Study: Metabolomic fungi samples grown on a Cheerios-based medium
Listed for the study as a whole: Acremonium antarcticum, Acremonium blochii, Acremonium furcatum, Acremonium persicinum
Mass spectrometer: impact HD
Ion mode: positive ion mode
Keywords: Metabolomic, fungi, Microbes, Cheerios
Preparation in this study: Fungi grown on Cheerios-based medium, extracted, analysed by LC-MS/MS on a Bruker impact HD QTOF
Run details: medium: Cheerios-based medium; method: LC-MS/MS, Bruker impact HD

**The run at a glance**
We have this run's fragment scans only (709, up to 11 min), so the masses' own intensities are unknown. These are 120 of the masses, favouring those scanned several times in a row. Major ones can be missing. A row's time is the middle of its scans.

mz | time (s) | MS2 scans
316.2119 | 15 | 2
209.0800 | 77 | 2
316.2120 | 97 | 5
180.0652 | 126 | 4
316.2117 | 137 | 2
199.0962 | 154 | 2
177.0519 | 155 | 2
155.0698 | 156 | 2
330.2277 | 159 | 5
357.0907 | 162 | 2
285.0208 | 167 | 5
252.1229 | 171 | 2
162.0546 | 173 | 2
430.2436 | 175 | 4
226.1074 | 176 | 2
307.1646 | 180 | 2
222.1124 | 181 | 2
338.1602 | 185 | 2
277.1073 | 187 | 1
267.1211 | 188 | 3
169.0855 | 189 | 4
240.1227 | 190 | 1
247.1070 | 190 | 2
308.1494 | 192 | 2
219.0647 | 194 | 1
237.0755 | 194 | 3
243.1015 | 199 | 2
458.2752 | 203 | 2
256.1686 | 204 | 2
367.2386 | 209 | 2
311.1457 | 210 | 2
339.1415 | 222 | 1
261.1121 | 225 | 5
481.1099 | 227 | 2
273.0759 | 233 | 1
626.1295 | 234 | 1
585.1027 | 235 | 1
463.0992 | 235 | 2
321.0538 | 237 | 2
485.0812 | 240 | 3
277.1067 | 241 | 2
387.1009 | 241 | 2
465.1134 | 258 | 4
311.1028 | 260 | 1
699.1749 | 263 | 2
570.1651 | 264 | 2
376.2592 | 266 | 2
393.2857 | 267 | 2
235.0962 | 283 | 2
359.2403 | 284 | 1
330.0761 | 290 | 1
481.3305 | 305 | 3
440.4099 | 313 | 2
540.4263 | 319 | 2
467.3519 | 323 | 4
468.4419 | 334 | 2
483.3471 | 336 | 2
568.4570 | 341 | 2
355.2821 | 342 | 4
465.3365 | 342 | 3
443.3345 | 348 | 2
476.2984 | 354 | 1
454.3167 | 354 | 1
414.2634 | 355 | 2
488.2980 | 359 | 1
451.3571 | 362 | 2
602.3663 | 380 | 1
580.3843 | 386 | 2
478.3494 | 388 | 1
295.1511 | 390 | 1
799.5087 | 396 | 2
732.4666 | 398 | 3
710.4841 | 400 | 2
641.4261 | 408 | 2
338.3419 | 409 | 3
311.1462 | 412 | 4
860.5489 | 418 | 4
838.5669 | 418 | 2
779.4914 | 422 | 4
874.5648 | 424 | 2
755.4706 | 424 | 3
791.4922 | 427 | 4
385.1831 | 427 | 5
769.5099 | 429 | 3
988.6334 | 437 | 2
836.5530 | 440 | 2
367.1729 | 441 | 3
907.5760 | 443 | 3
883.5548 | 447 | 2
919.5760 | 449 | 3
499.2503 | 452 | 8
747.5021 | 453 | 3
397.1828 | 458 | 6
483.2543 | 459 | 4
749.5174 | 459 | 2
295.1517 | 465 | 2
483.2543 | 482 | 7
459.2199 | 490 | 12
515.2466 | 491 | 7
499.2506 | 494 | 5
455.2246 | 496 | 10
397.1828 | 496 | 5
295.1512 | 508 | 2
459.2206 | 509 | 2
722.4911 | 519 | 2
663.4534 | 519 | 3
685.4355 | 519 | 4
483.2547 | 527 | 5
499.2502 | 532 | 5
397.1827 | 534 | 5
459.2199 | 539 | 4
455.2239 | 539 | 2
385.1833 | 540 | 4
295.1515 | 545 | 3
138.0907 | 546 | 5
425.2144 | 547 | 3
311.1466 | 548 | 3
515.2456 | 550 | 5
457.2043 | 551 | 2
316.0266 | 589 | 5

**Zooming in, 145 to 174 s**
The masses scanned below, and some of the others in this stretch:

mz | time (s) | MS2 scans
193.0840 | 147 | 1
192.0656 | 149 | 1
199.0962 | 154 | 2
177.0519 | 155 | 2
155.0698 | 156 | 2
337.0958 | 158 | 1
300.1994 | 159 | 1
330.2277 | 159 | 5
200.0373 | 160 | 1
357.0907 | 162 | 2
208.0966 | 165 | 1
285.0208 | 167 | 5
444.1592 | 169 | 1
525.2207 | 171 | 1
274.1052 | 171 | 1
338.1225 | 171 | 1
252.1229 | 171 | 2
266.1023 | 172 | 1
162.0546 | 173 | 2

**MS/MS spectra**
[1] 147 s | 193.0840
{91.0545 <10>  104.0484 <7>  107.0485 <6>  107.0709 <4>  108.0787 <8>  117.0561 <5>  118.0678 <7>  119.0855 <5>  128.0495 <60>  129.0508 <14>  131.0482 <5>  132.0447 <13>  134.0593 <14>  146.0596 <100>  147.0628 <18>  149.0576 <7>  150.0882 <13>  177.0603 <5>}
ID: Fragments with one fitting formula: 119.0855 C9H11+.

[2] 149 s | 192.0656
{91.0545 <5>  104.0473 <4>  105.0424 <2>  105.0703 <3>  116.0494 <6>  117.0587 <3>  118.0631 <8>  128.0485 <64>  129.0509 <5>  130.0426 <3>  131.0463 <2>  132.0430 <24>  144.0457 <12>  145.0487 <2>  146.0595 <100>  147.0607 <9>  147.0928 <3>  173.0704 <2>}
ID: Ion formula C10H10NO3+; adduct and structure open. Another ion of the same compound would help confirm this. Confidence 0.98.
Assigned peaks: 146.0595 C9H8NO+ (CH2O2 lost); 132.0430 C8H6NO+ (C2H4O2 lost); 128.0485 C9H6N+ (CH2O2 + H2O lost); 116.0494 C8H6N+ (C2H4O3 lost); 91.0545 C7H7+

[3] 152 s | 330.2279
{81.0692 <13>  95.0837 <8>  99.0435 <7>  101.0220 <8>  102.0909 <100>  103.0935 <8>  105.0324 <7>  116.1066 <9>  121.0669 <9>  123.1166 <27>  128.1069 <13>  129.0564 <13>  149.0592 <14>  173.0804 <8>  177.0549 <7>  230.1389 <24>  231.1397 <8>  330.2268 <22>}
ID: Ion C17H32NO5+, likely [M+H]+ of C17H31NO5; structure open. Confidence 0.74.
Assigned peaks: 330.2268 C17H32NO5+ (precursor); 230.1389 C11H20NO4+; 177.0549 C10H9O3+; 173.0804 C8H13O4+; 149.0592 C9H9O2+; 129.0564 C9H7N+•; 128.1069 C7H14NO+; 123.1166 C9H15+; 116.1066 C6H14NO+; 105.0324 C7H5O+; 102.0909 C5H12NO+; 101.0220 C4H5O3+; 99.0435 C5H7O2+; 81.0692 C6H9+
Ranked candidates for C17H31NO5 [M+H]+: CCOC(=O)CCC(=O)OC1CC(C)(C)N(CCO)C(C)(C)C1 (in silico) (19%); something else (81%)

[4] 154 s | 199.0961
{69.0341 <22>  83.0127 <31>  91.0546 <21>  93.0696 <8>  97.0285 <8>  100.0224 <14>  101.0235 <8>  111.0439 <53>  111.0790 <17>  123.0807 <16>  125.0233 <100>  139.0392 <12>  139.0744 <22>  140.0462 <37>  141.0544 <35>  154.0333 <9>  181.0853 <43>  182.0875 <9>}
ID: Ion formula C10H15O4+; adduct and structure open. Confidence 1.00.
Assigned peaks: 181.0853 C10H13O3+ (H2O lost); 141.0544 C7H9O3+ (C3H6O lost); 140.0462 C7H8O3+•; 139.0744 C8H11O2+ (C2H4O2 lost); 139.0392 C7H7O3+ (C3H8O lost); 125.0233 C6H5O3+ (C4H10O lost); 111.0439 C6H7O2+ (C4H8O2 lost); 101.0235 C4H5O3+ (C6H10O lost); 97.0285 C5H5O2+; 93.0696 C7H9+; 91.0546 C7H7+; 83.0127 C4H3O2+; 69.0341 C4H5O+

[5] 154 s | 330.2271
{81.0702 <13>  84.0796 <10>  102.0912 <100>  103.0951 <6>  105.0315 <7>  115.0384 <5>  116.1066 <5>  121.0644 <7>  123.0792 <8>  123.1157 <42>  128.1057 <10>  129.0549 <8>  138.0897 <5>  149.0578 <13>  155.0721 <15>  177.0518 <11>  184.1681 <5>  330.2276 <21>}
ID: Ion C17H32NO5+, likely [M+H]+ of C17H31NO5; structure open. Confidence 0.75.
Assigned peaks: 330.2276 C17H32NO5+ (precursor); 184.1681 C11H22NO+; 155.0721 C11H9N+•; 129.0549 C6H9O3+; 128.1057 C7H14NO+; 123.1157 C9H15+; 121.0644 C8H9O+; 116.1066 C6H14NO+; 115.0384 C5H7O3+; 102.0912 C5H12NO+; 84.0796 C5H10N+; 81.0702 C6H9+
Ranked candidates for C17H31NO5 [M+H]+: CCOC(=O)CCC(=O)OC1CC(C)(C)N(CCO)C(C)(C)C1 (in silico) (19%); something else (81%)

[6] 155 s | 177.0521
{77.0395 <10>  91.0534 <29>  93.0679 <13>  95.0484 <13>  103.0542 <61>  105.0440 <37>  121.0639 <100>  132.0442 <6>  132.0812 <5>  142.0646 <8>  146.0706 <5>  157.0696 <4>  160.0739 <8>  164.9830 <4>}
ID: Ion C8H10NaO3+, likely [M+Na]+ of C8H10O3; structure open. Confidence 0.90. Likely class: Pyrans. Another ion of the same compound would help confirm this.
Assigned peaks: 103.0542 C8H7+; 95.0484 C6H7O+ (C2H3NaO2 lost); 91.0534 C7H7+ (CH3NaO3 lost)

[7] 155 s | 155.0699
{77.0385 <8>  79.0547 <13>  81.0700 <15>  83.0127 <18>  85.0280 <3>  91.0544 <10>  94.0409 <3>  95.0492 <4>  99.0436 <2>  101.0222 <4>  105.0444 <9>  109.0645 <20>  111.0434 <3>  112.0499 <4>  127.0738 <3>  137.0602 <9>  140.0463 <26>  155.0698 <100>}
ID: Elutes with scan 6, and the two masses fit one molecule, C8H10O3, as [M+Na]+ there and [M+H]+ here. The ion is then C8H11O3+.
Assigned peaks: 155.0698 C8H11O3+ (precursor); 140.0463 C7H8O3+•; 137.0602 C8H9O2+ (H2O lost); 111.0434 C6H7O2+ (C2H4O lost); 109.0645 C7H9O+ (CH2O2 lost); 101.0222 C4H5O3+ (C4H6 lost); 99.0436 C5H7O2+ (C3H4O lost); 95.0492 C6H7O+ (C2H4O2 lost); 94.0409 C6H6O+•; 91.0544 C7H7+ (CH2O2 + H2O lost); 85.0280 C4H5O2+ (C4H6O lost); 83.0127 C4H3O2+ (C4H8O lost); 81.0700 C6H9+ (C2H2O3 lost); 79.0547 C6H7+ (C2H4O3 lost); 77.0385 C6H5+ (C2H6O3 lost)
Ranked candidates for C8H10O3 [M+H]+: Terrein, CCCC1CC(=O)C(=O)C1=O (6%); Marilactone, CCc1cc(O)c(C)c(=O)o1 (4%); something else (90%)

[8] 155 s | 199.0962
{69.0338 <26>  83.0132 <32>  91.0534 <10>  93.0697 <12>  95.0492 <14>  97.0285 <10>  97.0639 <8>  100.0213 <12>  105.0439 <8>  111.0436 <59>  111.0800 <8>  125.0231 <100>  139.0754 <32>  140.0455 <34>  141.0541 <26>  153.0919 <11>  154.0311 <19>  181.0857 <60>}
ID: Ion formula C10H15O4+; adduct and structure open. Confidence 1.00.
Assigned peaks: 181.0857 C10H13O3+ (H2O lost); 141.0541 C7H9O3+ (C3H6O lost); 140.0455 C7H8O3+•; 139.0754 C8H11O2+ (C2H4O2 lost); 125.0231 C6H5O3+ (C4H10O lost); 111.0800 C7H11O+ (C3H4O3 lost); 111.0436 C6H7O2+ (C4H8O2 lost); 97.0639 C6H9O+; 97.0285 C5H5O2+; 95.0492 C6H7O+; 93.0697 C7H9+; 91.0534 C7H7+; 83.0132 C4H3O2+; 69.0338 C4H5O+

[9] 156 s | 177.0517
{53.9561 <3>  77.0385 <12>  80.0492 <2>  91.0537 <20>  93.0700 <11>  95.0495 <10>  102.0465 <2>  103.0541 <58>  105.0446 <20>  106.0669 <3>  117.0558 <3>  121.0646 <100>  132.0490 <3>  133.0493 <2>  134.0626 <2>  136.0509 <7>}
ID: Ion C8H10NaO3+, likely [M+Na]+ of C8H10O3; structure open. Another ion of the same compound would help confirm this. Confidence 0.88.
Assigned peaks: 103.0541 C8H7+; 95.0495 C6H7O+ (C2H3NaO2 lost); 93.0700 C7H9+ (CHNaO3 lost); 91.0537 C7H7+ (CH3NaO3 lost); 77.0385 C6H5+

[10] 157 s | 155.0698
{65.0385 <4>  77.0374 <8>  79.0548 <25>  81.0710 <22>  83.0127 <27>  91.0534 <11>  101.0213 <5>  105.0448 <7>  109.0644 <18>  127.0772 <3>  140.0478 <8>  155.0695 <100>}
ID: Appears at about the same time as scan 6, and together they fit one molecule, C8H10O3, as [M+Na]+ there and [M+H]+ here. The ion is then C8H11O3+.
Assigned peaks: 155.0695 C8H11O3+ (precursor); 109.0644 C7H9O+ (CH2O2 lost); 91.0534 C7H7+ (CH2O2 + H2O lost); 83.0127 C4H3O2+ (C4H8O lost); 79.0548 C6H7+ (C2H4O3 lost); 77.0374 C6H5+ (C2H6O3 lost); 65.0385 C5H5+ (C3H6O3 lost)

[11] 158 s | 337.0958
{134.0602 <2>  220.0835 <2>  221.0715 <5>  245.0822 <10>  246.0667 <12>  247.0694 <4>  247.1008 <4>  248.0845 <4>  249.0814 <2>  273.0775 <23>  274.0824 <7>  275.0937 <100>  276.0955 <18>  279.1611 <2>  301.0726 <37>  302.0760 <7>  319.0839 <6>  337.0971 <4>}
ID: No annotation.

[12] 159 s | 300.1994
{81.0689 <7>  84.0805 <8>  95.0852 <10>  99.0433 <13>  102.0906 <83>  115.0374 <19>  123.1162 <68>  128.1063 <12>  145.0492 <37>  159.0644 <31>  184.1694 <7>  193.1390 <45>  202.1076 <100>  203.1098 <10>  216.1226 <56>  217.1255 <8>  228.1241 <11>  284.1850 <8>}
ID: Probably not a sample metabolite as such: magnesium adduct ion, MgC12H31NO4Na+. Confidence 0.56.

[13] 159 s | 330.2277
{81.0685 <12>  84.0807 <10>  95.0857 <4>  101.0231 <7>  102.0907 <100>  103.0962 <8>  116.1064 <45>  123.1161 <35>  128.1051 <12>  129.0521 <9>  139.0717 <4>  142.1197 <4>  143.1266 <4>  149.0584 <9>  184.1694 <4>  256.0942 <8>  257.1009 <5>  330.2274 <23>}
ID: Ion C17H32NO5+, likely [M+H]+ of C17H31NO5; structure open. Confidence 0.76.
Assigned peaks: 330.2274 C17H32NO5+ (precursor); 149.0584 C9H9O2+; 123.1161 C9H15+; 116.1064 C6H14NO+; 102.0907 C5H12NO+; 101.0231 C4H5O3+; 95.0857 C7H11+; 84.0807 C5H10N+
Ranked candidates for C17H31NO5 [M+H]+: CCOC(=O)CCC(=O)OC1CC(C)(C)N(CCO)C(C)(C)C1 (in silico) (19%); something else (81%)

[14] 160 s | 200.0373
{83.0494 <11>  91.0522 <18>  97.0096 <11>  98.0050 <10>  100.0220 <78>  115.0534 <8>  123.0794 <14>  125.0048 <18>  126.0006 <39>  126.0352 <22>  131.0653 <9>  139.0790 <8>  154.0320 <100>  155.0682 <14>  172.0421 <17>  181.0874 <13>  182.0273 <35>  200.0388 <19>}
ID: Ion C8H10NO3S+, likely [M+H]+ of C8H9NO3S; structure open. Confidence 0.83.
Assigned peaks: 200.0388 C8H10NO3S+ (precursor); 182.0273 C8H8NO2S+ (H2O lost); 172.0421 C7H10NO2S+ (CO lost); 154.0320 C7H8NOS+ (CH2O2 lost); 126.0006 C5H4NOS+ (C3H6O2 lost); 125.0048 C6H5OS+ (C2H5NO2 lost); 100.0220 C4H6NS+; 98.0050 C4H4NS+; 97.0096 C5H5S+; 83.0494 C5H7O+

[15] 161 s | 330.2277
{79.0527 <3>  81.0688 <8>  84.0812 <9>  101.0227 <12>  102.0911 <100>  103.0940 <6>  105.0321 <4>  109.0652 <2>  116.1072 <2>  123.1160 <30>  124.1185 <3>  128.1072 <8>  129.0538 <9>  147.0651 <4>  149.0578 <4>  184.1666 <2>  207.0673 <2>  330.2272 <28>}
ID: Ion C17H32NO5+, likely [M+H]+ of C17H31NO5; structure open. Confidence 0.88. Likely class: Fatty Acyls.
Assigned peaks: 330.2272 C17H32NO5+ (precursor); 147.0651 C6H11O4+; 129.0538 C6H9O3+; 128.1072 C7H14NO+; 123.1160 C9H15+; 102.0911 C5H12NO+; 101.0227 C4H5O3+; 84.0812 C5H10N+; 81.0688 C6H9+
Ranked candidates for C17H31NO5 [M+H]+: CCOC(=O)CCC(=O)OC1CC(C)(C)N(CCO)C(C)(C)C1 (in silico) (20%); CCOC(=O)CCC(=O)OC(C)N1C(C)(C)CC(O)CC1(C)C (3%); something else (77%)

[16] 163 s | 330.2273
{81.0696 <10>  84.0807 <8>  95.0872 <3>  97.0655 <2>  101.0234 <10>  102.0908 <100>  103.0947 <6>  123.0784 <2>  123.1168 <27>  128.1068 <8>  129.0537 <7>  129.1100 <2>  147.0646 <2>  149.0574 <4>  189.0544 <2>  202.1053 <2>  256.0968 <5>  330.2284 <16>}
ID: Ion C17H32NO5+, likely [M+H]+ of C17H31NO5; structure open. Confidence 0.88. Likely class: Fatty Acyls.
Assigned peaks: 330.2284 C17H32NO5+ (precursor); 129.0537 C6H9O3+; 128.1068 C7H14NO+; 123.1168 C9H15+; 102.0908 C5H12NO+; 101.0234 C4H5O3+; 84.0807 C5H10N+; 81.0696 C6H9+
Ranked candidates for C17H31NO5 [M+H]+: CCOC(=O)CCC(=O)OC1CC(C)(C)N(CCO)C(C)(C)C1 (in silico) (20%); CCOC(=O)CCC(=O)OC(C)N1C(C)(C)CC(O)CC1(C)C (3%); something else (77%)

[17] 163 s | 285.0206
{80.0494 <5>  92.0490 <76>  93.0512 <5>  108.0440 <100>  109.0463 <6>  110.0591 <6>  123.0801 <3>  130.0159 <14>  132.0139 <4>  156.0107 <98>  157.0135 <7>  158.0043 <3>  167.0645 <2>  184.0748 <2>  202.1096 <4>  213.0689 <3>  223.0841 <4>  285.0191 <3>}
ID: Neutral formula C10H9ClN4O2S ([M+H]+); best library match Sulfachloropyridazine, SMILES Nc1ccc(S(=O)(=O)Nc2ccc(Cl)nn2)cc1. (Benzenoids > Benzene and substituted derivatives).
Assigned peaks: 285.0191 C10H10ClN4O2S+ (precursor); 156.0107 C6H6NO2S+ from *S(=O)(=O)c1ccc(N)cc1; 130.0159 C4H5ClN3+ from *Nc1ccc(Cl)nn1; 110.0591 C6H8NO+; 108.0440 C6H6NO+; 92.0490 C6H6N+ from *c1ccc(N)cc1; 80.0494 C5H6N+

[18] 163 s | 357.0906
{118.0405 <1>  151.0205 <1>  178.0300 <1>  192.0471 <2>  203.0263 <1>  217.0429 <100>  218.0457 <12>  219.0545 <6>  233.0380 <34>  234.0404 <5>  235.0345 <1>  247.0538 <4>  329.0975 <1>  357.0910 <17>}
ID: Ranked ion formulas (unconfirmed): C13H22N2NaO4S2+ 0.10.

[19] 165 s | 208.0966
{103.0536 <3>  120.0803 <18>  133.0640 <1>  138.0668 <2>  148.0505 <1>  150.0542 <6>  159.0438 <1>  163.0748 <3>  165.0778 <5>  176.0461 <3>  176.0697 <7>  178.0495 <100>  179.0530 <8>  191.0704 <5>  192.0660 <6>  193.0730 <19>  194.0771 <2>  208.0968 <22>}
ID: Ion C11H14NO3+, likely [M+H]+ of C11H13NO3; structure open. Confidence 0.94.
Assigned peaks: 208.0968 C11H14NO3+ (precursor); 193.0730 C10H11NO3+•; 191.0704 C11H11O3+ (NH3 lost); 178.0495 C9H8NO3+ (C2H6 lost); 176.0697 C10H10NO2+ (CH4O lost); 150.0542 C8H8NO2+ (C3H6O lost); 120.0803 C8H10N+ (C3H4O3 lost)
Ranked candidates for C11H13NO3 [M+H]+: Mariline C, COc1c(C)c(O)cc2c1C(=O)NC2C (18%); COc1c(O)c(O)cc2c1C=NC(C)C2 (in silico) (3%); something else (79%)

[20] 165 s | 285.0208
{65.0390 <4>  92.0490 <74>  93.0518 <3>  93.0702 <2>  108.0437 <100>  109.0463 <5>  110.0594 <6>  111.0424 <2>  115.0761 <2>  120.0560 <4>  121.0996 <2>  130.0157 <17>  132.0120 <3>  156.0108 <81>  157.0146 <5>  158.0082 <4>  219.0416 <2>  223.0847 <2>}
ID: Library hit: Sulfachloropyridazine; C10H9ClN4O2S; [M+H]+; Nc1ccc(S(=O)(=O)Nc2ccc(Cl)nn2)cc1. (Benzenoids / Benzene and substituted derivatives).
Assigned peaks: 156.0108 C6H6NO2S+ from *S(=O)(=O)c1ccc(N)cc1; 130.0157 C4H5ClN3+ from *Nc1ccc(Cl)nn1; 120.0560 C6H6N3+; 110.0594 C6H8NO+; 108.0437 C6H6NO+; 92.0490 C6H6N+ from *c1ccc(N)cc1; 65.0390 C5H5+

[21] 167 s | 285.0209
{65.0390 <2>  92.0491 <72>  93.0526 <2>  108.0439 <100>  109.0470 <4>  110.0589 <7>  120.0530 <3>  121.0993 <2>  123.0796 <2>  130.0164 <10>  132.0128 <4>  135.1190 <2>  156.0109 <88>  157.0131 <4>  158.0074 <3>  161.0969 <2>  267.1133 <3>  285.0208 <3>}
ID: Level 2: Sulfachloropyridazine | C10H9ClN4O2S | [M+H]+ | Nc1ccc(S(=O)(=O)Nc2ccc(Cl)nn2)cc1. Class: Benzenoids / Benzene and substituted derivatives.
Assigned peaks: 285.0208 C10H10ClN4O2S+ (precursor); 156.0109 C6H6NO2S+ from *S(=O)(=O)c1ccc(N)cc1; 130.0164 C4H5ClN3+ from *Nc1ccc(Cl)nn1; 110.0589 C6H8NO+; 108.0439 C6H6NO+; 92.0491 C6H6N+ from *c1ccc(N)cc1; 65.0390 C5H5+

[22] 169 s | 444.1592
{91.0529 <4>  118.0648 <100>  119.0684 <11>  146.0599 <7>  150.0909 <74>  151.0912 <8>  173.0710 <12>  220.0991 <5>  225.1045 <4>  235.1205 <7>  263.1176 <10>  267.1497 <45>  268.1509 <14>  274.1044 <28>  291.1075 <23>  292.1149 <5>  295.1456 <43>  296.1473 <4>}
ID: Fragments with one fitting formula: 150.0909 C9H12NO+, 118.0648 C8H8N+.

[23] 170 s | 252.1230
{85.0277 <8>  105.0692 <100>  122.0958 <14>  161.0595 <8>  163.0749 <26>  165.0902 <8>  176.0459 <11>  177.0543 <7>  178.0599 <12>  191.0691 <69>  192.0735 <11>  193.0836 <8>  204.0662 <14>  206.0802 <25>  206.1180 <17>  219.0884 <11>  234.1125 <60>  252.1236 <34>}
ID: Ion C13H18NO4+, likely [M+H]+ of C13H17NO4; structure open. Confidence 0.95.
Assigned peaks: 252.1236 C13H18NO4+ (precursor); 234.1125 C13H16NO3+ (H2O lost); 219.0884 C12H13NO3+•; 206.0802 C11H12NO3+ (C2H6O lost); 191.0691 C11H11O3+ (C2H7NO lost); 177.0543 C10H9O3+ (C3H9NO lost); 176.0459 C10H8O3+•; 165.0902 C10H13O2+ (C3H5NO2 lost); 163.0749 C10H11O2+ (C3H7NO2 lost); 161.0595 C10H9O2+ (C3H9NO2 lost); 122.0958 C8H12N+; 105.0692 C8H9+; 85.0277 C4H5O2+

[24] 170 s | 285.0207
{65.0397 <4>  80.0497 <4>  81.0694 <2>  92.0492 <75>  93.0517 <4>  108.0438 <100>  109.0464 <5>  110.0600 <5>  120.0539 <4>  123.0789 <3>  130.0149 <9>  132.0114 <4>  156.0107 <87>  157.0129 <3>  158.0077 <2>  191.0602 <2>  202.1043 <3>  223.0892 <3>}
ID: Sulfachloropyridazine, C10H9ClN4O2S, [M+H]+, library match (level 2). SMILES Nc1ccc(S(=O)(=O)Nc2ccc(Cl)nn2)cc1. Compound class: Benzenoids / Benzene and substituted derivatives.
Assigned peaks: 156.0107 C6H6NO2S+ from *S(=O)(=O)c1ccc(N)cc1; 110.0600 C6H8NO+; 108.0438 C6H6NO+; 92.0492 C6H6N+ from *c1ccc(N)cc1; 80.0497 C5H6N+

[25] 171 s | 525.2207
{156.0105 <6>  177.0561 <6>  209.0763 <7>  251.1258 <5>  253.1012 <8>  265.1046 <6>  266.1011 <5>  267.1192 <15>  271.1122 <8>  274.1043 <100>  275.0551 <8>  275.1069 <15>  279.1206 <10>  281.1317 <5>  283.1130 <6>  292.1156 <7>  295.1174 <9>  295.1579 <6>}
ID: Comes out with scan 23, and together they fit one molecule, C13H17NO4, as [M+H]+ there and [2M+Na]+ here. Going by this scan only: Ranked ion formulas (unconfirmed): C26H34N2NaO8+ 0.10.

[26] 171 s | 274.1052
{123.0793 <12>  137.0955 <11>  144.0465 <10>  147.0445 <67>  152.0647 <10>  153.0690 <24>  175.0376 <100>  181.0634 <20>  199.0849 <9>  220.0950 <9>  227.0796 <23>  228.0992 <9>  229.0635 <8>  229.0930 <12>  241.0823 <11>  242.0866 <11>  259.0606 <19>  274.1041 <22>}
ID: Elutes with scan 23, and together they fit one molecule, C13H17NO4, as [M+H]+ there and [M+Na]+ here. So this ion is probably C13H17NNaO4+.
Assigned peaks: 274.1041 C13H17NNaO4+ (precursor); 228.0992 C12H15NNaO2+ (CH2O2 lost); 181.0634 C13H9O+; 175.0376 C10H7O3+; 153.0690 C12H9+; 147.0445 C9H7O2+; 137.0955 C9H13O+

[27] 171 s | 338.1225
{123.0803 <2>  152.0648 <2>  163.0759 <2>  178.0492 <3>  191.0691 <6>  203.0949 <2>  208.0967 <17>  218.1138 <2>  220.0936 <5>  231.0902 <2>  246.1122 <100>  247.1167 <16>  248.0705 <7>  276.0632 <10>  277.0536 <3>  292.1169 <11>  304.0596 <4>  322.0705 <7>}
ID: Tentative composition C16H20NO7+. Confidence 0.63.
Assigned peaks: 292.1169 C15H18NO5+ (CH2O2 lost); 248.0705 C16H10NO2+; 246.1122 C14H16NO3+ (C2H4O4 lost); 208.0967 C11H14NO3+; 191.0691 C11H11O3+

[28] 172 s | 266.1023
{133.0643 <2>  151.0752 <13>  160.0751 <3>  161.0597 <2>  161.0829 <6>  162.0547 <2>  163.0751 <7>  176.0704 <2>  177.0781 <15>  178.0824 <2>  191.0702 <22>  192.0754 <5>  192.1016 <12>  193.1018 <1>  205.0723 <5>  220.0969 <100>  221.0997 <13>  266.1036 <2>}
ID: Ion C13H16NO5+, likely [M+H]+ of C13H15NO5; structure open. Confidence 0.99. Likely class: Isoquinolines and derivatives.
Assigned peaks: 266.1036 C13H16NO5+ (precursor); 220.0969 C12H14NO3+ (CH2O2 lost); 192.1016 C11H14NO2+ (C2H2O3 lost); 191.0702 C11H11O3+ (C2H5NO2 lost); 177.0781 C10H11NO2+•; 163.0751 C10H11O2+; 151.0752 C9H11O2+
Ranked candidates for C13H15NO5 [M+H]+: COc1cc2c(cc1OC)C(=O)N(C)C(C(=O)O)C2 (7%); COc1cc2c(c(OC)c1)C(=O)N(CC(=O)O)CC2 (5%); COc1cc(OC)c2c(c1)C(=O)N(CC(=O)O)CC2 (4%); something else (84%)

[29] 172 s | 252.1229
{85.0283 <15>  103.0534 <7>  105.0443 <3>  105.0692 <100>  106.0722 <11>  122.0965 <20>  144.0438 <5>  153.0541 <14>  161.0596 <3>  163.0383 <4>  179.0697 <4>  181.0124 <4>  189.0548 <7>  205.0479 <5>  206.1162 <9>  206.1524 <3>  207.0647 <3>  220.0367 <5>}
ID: Ion C13H18NO4+, likely [M+H]+ of C13H17NO4; structure open. Confidence 0.97.
Assigned peaks: 206.1162 C12H16NO2+ (CH2O2 lost); 189.0548 C11H9O3+; 179.0697 C10H11O3+ (C3H7NO lost); 153.0541 C8H9O3+ (C5H9NO lost); 122.0965 C8H12N+; 105.0692 C8H9+; 103.0534 C8H7+; 85.0283 C4H5O2+

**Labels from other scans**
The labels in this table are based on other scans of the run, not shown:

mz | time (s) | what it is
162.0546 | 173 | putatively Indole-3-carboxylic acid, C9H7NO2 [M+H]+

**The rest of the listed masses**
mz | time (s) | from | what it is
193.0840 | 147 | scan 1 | unassigned
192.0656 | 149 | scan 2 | probably C10H10NO3+
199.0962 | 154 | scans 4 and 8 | C10H15O4+
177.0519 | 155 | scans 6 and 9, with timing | probably [M+Na]+ of the molecule that gives 155.0698 (C8H10O3)
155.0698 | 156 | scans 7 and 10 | probably C8H10O3 [M+H]+
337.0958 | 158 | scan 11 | unassigned
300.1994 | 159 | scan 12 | probably a magnesium adduct ion
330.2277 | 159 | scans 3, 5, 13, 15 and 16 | probably C17H31NO5 [M+H]+
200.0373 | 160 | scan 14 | probably C8H9NO3S [M+H]+
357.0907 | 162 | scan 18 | unassigned
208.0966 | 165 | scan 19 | probably C11H13NO3 [M+H]+
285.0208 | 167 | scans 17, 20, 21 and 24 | putatively Sulfachloropyridazine, C10H9ClN4O2S [M+H]+, often an added standard
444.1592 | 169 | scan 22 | unassigned
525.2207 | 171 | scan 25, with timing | probably [2M+Na]+ of the molecule that gives 252.1229 (C13H17NO4)
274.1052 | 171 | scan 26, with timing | probably [M+Na]+ of the molecule that gives 252.1229 (C13H17NO4)
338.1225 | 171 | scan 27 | tentatively C16H20NO7+
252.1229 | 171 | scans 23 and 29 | probably C13H17NO4 [M+H]+
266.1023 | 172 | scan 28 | probably C13H15NO5 [M+H]+

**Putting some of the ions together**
- At 156 s, 2 masses probably come from one molecule, C8H10O3: 155.0698 [M+H]+ and 177.0519 [M+Na]+.
- At 171 s, 3 masses probably come from one molecule, C13H17NO4: 252.1229 [M+H]+, 274.1052 [M+Na]+ and 525.2207 [2M+Na]+.